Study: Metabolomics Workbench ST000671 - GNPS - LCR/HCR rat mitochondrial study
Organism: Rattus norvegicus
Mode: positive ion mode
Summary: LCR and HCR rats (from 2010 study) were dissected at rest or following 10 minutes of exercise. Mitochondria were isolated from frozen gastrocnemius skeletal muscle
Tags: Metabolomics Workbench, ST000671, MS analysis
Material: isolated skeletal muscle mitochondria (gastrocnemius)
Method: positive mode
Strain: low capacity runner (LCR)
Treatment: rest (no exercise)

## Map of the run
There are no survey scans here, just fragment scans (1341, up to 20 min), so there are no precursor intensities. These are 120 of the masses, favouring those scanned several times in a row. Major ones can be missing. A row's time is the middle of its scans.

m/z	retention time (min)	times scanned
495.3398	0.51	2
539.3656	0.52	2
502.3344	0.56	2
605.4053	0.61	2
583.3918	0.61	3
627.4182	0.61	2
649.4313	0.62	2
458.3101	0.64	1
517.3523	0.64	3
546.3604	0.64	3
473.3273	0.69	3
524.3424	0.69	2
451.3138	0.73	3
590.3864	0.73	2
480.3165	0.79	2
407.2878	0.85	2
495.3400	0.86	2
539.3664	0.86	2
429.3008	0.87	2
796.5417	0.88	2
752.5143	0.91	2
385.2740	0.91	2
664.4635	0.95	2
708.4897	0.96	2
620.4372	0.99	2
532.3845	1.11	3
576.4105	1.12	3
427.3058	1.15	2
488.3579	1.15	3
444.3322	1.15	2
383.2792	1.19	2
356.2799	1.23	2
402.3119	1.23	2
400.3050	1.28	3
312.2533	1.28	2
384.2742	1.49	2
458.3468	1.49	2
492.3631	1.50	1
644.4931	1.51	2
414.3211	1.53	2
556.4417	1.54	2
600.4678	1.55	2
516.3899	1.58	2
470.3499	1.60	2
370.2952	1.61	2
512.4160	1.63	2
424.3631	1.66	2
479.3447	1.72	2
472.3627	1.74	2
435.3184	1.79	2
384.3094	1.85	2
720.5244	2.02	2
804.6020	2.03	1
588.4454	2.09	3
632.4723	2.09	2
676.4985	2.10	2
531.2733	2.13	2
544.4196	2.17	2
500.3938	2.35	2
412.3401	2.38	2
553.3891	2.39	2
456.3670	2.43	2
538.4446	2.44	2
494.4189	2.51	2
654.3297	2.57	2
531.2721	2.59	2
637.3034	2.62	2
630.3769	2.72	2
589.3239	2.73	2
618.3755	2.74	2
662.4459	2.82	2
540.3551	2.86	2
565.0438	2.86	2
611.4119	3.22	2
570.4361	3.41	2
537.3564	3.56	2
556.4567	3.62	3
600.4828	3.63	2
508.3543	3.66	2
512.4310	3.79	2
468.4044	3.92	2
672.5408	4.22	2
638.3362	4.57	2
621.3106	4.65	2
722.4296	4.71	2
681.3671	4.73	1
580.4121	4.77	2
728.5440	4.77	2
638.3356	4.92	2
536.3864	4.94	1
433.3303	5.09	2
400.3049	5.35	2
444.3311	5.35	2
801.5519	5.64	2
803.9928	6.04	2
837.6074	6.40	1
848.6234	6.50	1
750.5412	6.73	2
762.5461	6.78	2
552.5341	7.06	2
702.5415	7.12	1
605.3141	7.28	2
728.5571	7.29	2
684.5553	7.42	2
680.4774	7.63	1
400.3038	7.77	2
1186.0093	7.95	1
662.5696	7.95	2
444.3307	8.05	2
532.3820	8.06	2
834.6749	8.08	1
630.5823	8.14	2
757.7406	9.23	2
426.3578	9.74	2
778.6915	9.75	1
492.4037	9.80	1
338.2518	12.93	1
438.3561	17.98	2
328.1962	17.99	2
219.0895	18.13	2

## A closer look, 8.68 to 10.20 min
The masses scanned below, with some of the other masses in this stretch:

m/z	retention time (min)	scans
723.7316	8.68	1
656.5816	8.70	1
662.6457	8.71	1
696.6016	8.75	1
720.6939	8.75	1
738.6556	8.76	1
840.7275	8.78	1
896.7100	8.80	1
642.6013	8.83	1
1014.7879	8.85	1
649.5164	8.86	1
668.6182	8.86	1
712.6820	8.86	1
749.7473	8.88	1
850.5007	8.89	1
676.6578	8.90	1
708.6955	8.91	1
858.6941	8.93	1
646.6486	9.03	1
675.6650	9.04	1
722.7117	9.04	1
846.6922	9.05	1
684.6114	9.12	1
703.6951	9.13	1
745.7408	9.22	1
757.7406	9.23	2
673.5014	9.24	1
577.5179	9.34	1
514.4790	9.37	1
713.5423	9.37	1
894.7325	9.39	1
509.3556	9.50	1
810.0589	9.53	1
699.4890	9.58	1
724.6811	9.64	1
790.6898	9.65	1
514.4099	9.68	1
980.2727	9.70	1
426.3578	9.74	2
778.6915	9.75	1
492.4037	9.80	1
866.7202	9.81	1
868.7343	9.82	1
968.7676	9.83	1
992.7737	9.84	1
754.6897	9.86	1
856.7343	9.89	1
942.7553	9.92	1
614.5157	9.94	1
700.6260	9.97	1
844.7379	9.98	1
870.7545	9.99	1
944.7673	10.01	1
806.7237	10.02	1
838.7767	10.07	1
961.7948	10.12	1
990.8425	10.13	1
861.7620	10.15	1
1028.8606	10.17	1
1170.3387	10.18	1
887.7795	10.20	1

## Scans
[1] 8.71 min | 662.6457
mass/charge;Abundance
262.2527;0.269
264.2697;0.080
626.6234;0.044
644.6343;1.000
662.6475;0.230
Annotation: Ion C43H84NO3+, likely [M+H]+ of C43H83NO3; structure open. (p = 0.98).
Peaks:
262.2527 = C18H32N+
264.2697 = C18H34N+
626.6234 = C43H80NO+ (loss of 2 H2O)
644.6343 = C43H82NO2+ (loss of H2O)
662.6475 = C43H84NO3+ precursor

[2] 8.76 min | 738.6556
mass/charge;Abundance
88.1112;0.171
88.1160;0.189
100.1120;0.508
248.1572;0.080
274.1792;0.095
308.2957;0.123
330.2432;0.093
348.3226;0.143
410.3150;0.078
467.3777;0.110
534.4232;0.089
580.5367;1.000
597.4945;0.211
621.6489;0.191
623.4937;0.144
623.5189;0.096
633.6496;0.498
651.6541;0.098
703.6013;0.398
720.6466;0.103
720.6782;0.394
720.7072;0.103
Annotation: Losses from the precursor: H2O to 720.6466. By mass alone: 100.1120 C6H14N+, 88.1112 C5H14N+. No formula scored well. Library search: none.

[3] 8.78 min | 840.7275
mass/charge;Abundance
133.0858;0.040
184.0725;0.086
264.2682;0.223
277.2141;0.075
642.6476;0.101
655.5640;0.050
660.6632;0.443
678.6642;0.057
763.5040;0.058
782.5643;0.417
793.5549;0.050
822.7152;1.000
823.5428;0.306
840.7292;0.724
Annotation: Likely the lipid HexCer 44:1;O2 (C50H97NO8, [M+H]+). (p = 0.89).
Peaks:
264.2682 = C18H34N+
660.6632 = C44H86NO2+
822.7152 = C50H96NO7+ (loss of H2O)
840.7292 = C50H98NO8+ precursor

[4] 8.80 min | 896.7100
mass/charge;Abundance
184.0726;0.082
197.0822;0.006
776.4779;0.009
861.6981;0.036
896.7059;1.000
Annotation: Likely the lipid PC 44:3 (C52H98NO8P, [M+H]+). (p = 0.74).
Peaks:
184.0726 = C5H15NO4P+
197.0822 = C10H13O4+
861.6981 = C52H96NO6P+•
896.7059 = C52H99NO8P+ precursor

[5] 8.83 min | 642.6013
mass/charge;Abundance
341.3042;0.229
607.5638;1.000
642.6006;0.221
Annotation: diacylglycerol; DG 18:0_18:0; C39H76O5; [M+NH4]+.
Peaks:
341.3042 = C21H41O3+
607.5638 = C39H75O4+ (loss of H2O + NH3)
642.6006 = C39H80NO5+ precursor

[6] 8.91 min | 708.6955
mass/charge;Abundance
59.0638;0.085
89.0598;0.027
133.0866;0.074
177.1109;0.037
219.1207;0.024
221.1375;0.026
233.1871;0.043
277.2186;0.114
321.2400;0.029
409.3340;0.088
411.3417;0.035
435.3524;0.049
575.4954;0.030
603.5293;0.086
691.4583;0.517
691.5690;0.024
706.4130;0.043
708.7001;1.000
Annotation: By mass alone: 133.0866 C6H13O3+, 89.0598 C4H9O2+. No formula scored well. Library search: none.

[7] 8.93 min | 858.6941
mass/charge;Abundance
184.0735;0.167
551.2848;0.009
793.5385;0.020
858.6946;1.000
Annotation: Level 3: PC 41:1 | C49H96NO8P | [M+H]+.
Peaks:
184.0735 = C5H15NO4P+
858.6946 = C49H97NO8P+ precursor

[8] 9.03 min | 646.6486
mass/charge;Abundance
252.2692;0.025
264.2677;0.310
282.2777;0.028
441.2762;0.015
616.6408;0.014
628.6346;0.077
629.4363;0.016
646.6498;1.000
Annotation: Fragments are those of a ceramide. Mass fits Cer 18:1;O2/25:0, C43H85NO3, as [M+H-H2O]+. Double-bond positions are not determined.
Peaks:
252.2692 = C17H34N+
264.2677 = C18H34N+
282.2777 = C18H36NO+
616.6408 = C42H82NO+ (loss of CH2O)
646.6498 = C43H84NO2+ precursor

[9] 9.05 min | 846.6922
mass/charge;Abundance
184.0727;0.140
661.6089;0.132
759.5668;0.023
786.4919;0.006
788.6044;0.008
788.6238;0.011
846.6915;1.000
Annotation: Lipid: PC 40:0 (C48H96NO8P, [M+H]+).
Peaks:
184.0727 = C5H15NO4P+
661.6089 = C43H81O4+
846.6915 = C48H97NO8P+ precursor

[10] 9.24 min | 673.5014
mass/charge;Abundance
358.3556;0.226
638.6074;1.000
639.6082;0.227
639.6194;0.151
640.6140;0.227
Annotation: Reads as inorganic or metal-containing ion. A better scan would help confirm this. (p = 0.73)

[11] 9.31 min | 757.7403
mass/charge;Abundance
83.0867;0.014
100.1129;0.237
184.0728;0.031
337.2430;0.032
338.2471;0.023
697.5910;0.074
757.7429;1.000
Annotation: By mass alone: 100.1129 C6H14N+, 83.0867 C6H11+. No formula scored well. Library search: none.

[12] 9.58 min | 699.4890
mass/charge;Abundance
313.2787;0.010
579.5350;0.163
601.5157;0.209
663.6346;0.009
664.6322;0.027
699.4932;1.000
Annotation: Ion C37H73NaO8P+, likely [M+Na]+ of C37H73O8P; structure open. (p = 0.90). Likely class: Glycerophospholipids.
Peaks:
579.5350 = C35H72NaO4+
601.5157 = C37H70NaO4+ (loss of H3PO4)
699.4932 = C37H73NaO8P+ precursor

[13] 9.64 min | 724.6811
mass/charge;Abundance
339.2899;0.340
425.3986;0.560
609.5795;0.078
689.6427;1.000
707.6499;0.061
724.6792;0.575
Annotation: diacylglycerol; DG 18:1_24:0; C45H86O5; [M+NH4]+.
Peaks:
339.2899 = C21H39O3+
425.3986 = C27H53O3+
609.5795 = C39H77O4+
689.6427 = C45H85O4+ (loss of H2O + NH3)
724.6792 = C45H90NO5+ precursor

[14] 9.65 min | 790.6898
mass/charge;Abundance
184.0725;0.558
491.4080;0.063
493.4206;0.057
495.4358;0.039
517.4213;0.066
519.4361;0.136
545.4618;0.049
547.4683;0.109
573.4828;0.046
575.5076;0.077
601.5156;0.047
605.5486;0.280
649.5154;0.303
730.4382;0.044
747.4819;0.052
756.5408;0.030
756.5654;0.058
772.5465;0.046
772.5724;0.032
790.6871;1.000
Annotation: Lipid: TG 46:3 (C49H88O6, [M+NH4]+).
Peaks:
491.4080 = C31H55O4+
575.5076 = C37H67O4+
601.5156 = C39H69O4+
605.5486 = C39H73O4+
790.6871 = C49H92NO6+ precursor

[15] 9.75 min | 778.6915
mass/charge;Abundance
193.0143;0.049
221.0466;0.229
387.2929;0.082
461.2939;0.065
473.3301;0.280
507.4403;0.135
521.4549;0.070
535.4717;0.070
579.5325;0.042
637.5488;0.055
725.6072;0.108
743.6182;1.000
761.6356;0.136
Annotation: Composition C48H92NO6+; not identified further. A better scan would help confirm this.

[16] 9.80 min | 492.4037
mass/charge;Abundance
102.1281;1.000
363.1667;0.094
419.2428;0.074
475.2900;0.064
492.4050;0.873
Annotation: By mass alone: 102.1281 C6H16N+. Ranked ion formulas (unconfirmed): C30H54NO4+ 0.25. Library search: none.

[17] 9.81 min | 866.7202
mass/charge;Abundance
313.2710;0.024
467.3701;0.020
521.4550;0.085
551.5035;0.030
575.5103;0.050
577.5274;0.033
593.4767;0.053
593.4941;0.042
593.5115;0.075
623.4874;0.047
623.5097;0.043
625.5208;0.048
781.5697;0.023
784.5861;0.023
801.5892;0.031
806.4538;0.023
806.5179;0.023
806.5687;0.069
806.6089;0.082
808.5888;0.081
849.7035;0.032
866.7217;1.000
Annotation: Composition C55H96NO6+; not identified further. (p = 0.94). Likely class: Glycerolipids.
Peaks:
521.4550 = C33H61O4+
551.5035 = C35H67O4+
593.4767 = C36H65O6+
593.4941 = C40H65O3+
593.5115 = C37H69O5+
623.4874 = C40H65NO4+•
623.5097 = C37H69NO6+•
625.5208 = C41H69O4+
866.7217 = C55H96NO6+ precursor

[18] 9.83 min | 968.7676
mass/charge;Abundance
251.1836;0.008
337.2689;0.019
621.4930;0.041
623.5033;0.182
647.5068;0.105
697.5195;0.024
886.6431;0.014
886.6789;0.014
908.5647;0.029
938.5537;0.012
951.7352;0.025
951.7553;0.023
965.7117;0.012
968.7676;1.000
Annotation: Composition C63H102NO6+; not identified further. (p = 0.98).
Peaks:
251.1836 = C12H27O5+
623.5033 = C41H67O4+
697.5195 = C47H69O4+
968.7676 = C63H102NO6+ precursor

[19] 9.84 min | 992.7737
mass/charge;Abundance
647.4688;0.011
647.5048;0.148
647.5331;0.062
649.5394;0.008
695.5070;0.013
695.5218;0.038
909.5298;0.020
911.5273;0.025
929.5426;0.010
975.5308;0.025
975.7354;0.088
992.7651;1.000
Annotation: Level 4: C65H102NO6+.
Peaks:
647.4688 = C42H63O5+
647.5048 = C43H67O4+
695.5070 = C47H67O4+
695.5218 = C44H71O6+
992.7651 = C65H102NO6+ precursor

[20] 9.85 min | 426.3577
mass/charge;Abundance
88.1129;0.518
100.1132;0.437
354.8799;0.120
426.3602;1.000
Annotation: Ion formula probably C25H48NO4+. (p = 0.87).
Peaks:
88.1129 = C5H14N+
100.1132 = C6H14N+
426.3602 = C25H48NO4+ precursor

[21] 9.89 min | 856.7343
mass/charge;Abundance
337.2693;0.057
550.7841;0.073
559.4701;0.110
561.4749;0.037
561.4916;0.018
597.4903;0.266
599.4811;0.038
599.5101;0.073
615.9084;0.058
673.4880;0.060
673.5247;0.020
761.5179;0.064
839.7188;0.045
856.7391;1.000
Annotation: Composition C54H98NO6+; not identified further. (p = 1.00). Likely class: Glycerolipids.
Peaks:
559.4701 = C36H63O4+
561.4749 = C35H63NO4+•
561.4916 = C36H65O4+
597.4903 = C39H65O4+
856.7391 = C54H98NO6+ precursor

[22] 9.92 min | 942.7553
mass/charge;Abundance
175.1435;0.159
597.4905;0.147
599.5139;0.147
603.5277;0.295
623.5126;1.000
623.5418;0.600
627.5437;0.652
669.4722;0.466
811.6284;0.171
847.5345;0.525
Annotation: Ion formula probably C61H100NO6+. (p = 0.88).
Peaks:
623.5126 = C37H69NO6+•
623.5418 = C42H71O3+
669.4722 = C44H63NO4+•
811.6284 = C54H83O5+

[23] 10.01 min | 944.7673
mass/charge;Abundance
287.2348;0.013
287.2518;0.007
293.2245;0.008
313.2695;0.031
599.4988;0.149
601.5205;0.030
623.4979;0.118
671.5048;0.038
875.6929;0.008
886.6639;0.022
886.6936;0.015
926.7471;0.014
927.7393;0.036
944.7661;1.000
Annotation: triacylglycerol; TG 58:10; C61H98O6; [M+NH4]+. Sum composition; the individual chains are not resolved.
Peaks:
293.2245 = C22H29+
601.5205 = C39H69O4+
671.5048 = C45H67O4+
886.6936 = C57H92NO6+ (loss of C4H10)
927.7393 = C61H99O6+ (loss of NH3)
944.7661 = C61H102NO6+ precursor

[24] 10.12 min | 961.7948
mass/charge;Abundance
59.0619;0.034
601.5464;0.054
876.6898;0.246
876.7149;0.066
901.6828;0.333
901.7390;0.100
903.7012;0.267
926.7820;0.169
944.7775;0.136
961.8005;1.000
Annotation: Ion formula probably C61H105N2O6+. Another ion of the same compound would help confirm this.

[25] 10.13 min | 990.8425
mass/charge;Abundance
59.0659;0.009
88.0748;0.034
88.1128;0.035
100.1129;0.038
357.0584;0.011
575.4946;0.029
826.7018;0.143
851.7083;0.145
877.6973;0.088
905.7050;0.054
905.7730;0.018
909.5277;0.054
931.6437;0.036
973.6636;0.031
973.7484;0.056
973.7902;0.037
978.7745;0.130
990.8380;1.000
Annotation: By mass alone: 100.1129 C6H14N+, 88.1128 C5H14N+, 88.0748 C4H10NO+. No formula scored well. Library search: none.

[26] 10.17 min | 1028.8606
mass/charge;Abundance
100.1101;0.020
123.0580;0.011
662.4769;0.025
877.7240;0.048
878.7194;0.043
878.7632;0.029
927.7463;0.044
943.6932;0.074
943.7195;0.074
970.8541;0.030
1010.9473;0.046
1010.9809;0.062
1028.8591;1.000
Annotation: Ion formula probably C67H114NO6+.

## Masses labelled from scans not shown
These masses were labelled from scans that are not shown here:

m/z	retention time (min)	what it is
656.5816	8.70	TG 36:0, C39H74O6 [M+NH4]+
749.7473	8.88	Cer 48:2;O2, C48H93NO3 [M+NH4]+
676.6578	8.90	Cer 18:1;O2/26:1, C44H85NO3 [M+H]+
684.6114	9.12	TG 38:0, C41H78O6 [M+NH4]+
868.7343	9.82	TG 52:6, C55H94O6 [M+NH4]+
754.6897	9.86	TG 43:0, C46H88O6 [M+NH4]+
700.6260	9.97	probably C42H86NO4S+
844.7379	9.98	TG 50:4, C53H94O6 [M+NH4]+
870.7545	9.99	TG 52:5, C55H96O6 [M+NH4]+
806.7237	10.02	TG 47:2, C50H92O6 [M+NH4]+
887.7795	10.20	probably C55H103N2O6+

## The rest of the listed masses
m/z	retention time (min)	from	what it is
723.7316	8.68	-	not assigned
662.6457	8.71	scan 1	probably C43H83NO3 [M+H]+
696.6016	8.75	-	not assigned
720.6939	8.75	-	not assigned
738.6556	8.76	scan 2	not assigned
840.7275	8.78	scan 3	likely HexCer 44:1;O2, C50H97NO8 [M+H]+
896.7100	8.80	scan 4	likely PC 44:3, C52H98NO8P [M+H]+
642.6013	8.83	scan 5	DG 18:0_18:0, C39H76O5 [M+NH4]+
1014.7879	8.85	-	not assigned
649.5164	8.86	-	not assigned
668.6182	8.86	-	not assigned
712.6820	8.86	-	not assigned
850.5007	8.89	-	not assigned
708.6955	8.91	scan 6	not assigned
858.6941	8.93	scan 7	PC 41:1, C49H96NO8P [M+H]+
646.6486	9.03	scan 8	Cer 18:1;O2/25:0, C43H85NO3 [M+H-H2O]+
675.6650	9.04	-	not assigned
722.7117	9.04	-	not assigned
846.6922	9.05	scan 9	PC 40:0, C48H96NO8P [M+H]+
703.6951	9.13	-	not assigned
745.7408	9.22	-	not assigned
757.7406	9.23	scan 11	not assigned
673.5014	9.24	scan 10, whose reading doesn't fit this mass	not assigned
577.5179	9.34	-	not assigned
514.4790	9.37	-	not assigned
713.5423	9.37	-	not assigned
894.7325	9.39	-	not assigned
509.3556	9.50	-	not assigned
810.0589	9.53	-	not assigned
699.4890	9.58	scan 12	probably C37H73O8P [M+Na]+
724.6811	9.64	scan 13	DG 18:1_24:0, C45H86O5 [M+NH4]+
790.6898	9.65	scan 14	TG 46:3, C49H88O6 [M+NH4]+
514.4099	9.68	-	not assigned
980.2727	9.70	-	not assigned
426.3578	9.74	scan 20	tentatively C25H48NO4+
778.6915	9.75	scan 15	probably C48H92NO6+
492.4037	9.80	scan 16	not assigned
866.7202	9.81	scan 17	C55H96NO6+
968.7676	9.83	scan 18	C63H102NO6+
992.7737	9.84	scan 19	C65H102NO6+
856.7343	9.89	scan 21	C54H98NO6+
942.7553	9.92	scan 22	tentatively C61H100NO6+
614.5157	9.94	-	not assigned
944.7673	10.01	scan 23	TG 58:10, C61H98O6 [M+NH4]+
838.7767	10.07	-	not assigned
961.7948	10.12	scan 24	tentatively C61H105N2O6+
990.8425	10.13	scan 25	not assigned
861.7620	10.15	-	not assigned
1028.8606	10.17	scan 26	tentatively C67H114NO6+
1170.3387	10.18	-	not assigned